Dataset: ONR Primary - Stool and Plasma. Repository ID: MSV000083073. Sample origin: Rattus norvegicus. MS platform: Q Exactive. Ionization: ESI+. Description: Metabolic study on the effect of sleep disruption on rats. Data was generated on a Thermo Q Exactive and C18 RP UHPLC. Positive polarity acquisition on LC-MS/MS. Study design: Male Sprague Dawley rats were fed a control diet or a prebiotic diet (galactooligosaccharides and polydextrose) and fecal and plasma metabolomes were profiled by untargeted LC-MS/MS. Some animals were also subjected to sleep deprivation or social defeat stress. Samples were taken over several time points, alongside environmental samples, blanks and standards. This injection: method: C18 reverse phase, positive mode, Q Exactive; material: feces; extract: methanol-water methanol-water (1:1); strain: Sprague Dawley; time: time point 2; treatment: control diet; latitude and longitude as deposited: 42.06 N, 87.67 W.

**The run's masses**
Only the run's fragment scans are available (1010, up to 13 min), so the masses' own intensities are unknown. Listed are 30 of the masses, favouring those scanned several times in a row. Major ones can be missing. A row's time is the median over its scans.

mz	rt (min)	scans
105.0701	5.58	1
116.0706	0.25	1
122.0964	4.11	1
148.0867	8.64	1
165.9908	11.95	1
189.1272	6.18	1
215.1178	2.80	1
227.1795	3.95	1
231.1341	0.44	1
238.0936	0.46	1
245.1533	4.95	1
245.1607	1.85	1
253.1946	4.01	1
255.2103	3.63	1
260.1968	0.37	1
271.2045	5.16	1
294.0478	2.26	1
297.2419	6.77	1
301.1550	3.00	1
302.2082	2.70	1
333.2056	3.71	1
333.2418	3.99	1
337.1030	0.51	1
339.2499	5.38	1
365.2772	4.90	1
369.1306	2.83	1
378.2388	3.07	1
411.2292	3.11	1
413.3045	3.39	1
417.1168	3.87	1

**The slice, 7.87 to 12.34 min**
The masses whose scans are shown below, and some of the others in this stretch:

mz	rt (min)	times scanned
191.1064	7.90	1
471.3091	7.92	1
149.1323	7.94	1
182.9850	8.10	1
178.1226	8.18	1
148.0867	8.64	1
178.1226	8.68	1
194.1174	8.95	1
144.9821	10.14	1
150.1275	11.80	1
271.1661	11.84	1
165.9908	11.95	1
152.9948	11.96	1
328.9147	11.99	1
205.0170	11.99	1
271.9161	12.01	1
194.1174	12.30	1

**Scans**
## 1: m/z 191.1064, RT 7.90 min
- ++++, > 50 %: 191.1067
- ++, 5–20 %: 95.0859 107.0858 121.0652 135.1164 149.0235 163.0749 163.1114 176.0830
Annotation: Composition C12H15O2+; not identified further. Confidence 1.00.
Fragment ions: 95.0859 C7H11+ (C5H4O2 lost) | 107.0858 C8H11+ (C4H4O2 lost) | 121.0652 C8H9O+ (C4H6O lost) | 135.1164 C10H15+ (C2O2 lost) | 163.0749 C10H11O2+ (C2H4 lost) | 163.1114 C11H15O+ (CO lost) | 176.0830 C11H12O2+• | 191.1067 C12H15O2+ precursor

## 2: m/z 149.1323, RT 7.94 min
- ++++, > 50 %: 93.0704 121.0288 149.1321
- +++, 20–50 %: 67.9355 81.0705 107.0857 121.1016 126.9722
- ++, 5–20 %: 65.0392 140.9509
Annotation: Composition C11H17+; not identified further. Confidence 1.00.
Fragment ions: 65.0392 C5H5+ (C6H12 lost) | 81.0705 C6H9+ (C5H8 lost) | 93.0704 C7H9+ (C4H8 lost) | 107.0857 C8H11+ (C3H6 lost) | 121.1016 C9H13+ (C2H4 lost) | 149.1321 C11H17+ precursor

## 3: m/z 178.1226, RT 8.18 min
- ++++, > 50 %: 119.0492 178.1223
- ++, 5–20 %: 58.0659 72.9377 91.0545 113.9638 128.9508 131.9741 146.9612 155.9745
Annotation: Composition C11H16NO+; not identified further. Confidence 1.00.
Chance of each structure for C11H16NO [M]+: (2-formylphenyl)methyl-trimethylazanium, C[N+](C)(C)Cc1ccccc1C=O: 0.28 | trimethyl(phenacyl)azanium, C[N+](C)(C)CC(=O)c1ccccc1: 0.17 | (3-formylphenyl)methyl-trimethylazanium, C[N+](C)(C)Cc1cccc(C=O)c1: 0.11 | (4-formylphenyl)methyl-trimethylazanium, C[N+](C)(C)Cc1ccc(C=O)cc1: 0.07 | something else: 0.37
Fragment ions: 58.0659 C3H8N+ | 91.0545 C7H7+ (C4H9NO lost) | 119.0492 C8H7O+ (C3H9N lost) | 178.1223 C11H16NO+ precursor

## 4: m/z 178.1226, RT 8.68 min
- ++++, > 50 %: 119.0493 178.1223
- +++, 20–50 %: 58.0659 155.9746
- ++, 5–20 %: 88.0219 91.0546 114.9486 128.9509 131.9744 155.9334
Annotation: Composition C11H16NO+; not identified further. Confidence 1.00.
Chance of each structure for C11H16NO [M]+: (2-formylphenyl)methyl-trimethylazanium, C[N+](C)(C)Cc1ccccc1C=O: 0.28 | trimethyl(phenacyl)azanium, C[N+](C)(C)CC(=O)c1ccccc1: 0.17 | (3-formylphenyl)methyl-trimethylazanium, C[N+](C)(C)Cc1cccc(C=O)c1: 0.11 | (4-formylphenyl)methyl-trimethylazanium, C[N+](C)(C)Cc1ccc(C=O)cc1: 0.07 | something else: 0.37
Fragment ions: 58.0659 C3H8N+ | 91.0546 C7H7+ (C4H9NO lost) | 119.0493 C8H7O+ (C3H9N lost) | 178.1223 C11H16NO+ precursor

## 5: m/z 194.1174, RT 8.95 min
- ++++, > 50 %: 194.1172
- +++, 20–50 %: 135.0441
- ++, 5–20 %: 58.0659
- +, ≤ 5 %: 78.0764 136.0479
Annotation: Likely formula C11H15NO2 ([M+H]+, ion C11H16NO2+). Confidence 0.90.
Chance of each structure for C11H15NO2 [M+H]+: 1,3-Benzodioxolylbutanamine, CCC(N)Cc1ccc2c(c1)OCO2: 0.24 | 3-[[ethyl(methyl)amino]methyl]benzoic acid, CCN(C)Cc1cccc(C(=O)O)c1: 0.05 | CNC(C)Cc1cccc(C(=O)O)c1 (in silico): 0.03 | something else: 0.68
Fragment ions: 58.0659 C3H8N+ | 135.0441 C8H7O2+ (C3H9N lost) | 194.1172 C11H16NO2+ precursor

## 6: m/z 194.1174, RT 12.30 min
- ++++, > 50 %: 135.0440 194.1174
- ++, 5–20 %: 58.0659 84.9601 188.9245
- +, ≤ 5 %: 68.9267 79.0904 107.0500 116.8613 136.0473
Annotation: Composition C11H16NO2+; not identified further. Confidence 1.00.
Chance of each structure for C11H16NO2 [M]+: (4-carboxyphenyl)methyl-trimethylazanium, C[N+](C)(C)Cc1ccc(C(=O)O)cc1: 0.40 | (3-carboxyphenyl)methyl-trimethylazanium, C[N+](C)(C)Cc1cccc(C(=O)O)c1: 0.05 | something else: 0.55
Fragment ions: 58.0659 C3H8N+ | 107.0500 C7H7O+ (C4H9NO lost) | 135.0440 C8H7O2+ (C3H9N lost) | 194.1174 C11H16NO2+ precursor

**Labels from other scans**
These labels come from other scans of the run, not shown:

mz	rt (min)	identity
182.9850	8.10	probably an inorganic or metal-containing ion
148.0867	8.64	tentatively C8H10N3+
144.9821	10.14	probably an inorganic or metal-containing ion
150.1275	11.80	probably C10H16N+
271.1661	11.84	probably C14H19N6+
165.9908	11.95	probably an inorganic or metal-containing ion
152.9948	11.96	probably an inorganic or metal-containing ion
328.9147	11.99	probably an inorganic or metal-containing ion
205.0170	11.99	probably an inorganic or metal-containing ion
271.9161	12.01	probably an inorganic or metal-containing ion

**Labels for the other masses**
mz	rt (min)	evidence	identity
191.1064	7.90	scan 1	C12H15O2+
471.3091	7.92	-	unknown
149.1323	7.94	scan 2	C11H17+
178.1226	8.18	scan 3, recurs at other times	C11H16NO+ (perhaps background, or a peak's tail)
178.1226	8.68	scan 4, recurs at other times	C11H16NO+ (perhaps background, or a peak's tail)
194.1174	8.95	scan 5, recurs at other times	probably C11H15NO2 [M+H]+ (perhaps background, or a peak's tail)
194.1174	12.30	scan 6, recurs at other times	C11H16NO2+ (perhaps background, or a peak's tail)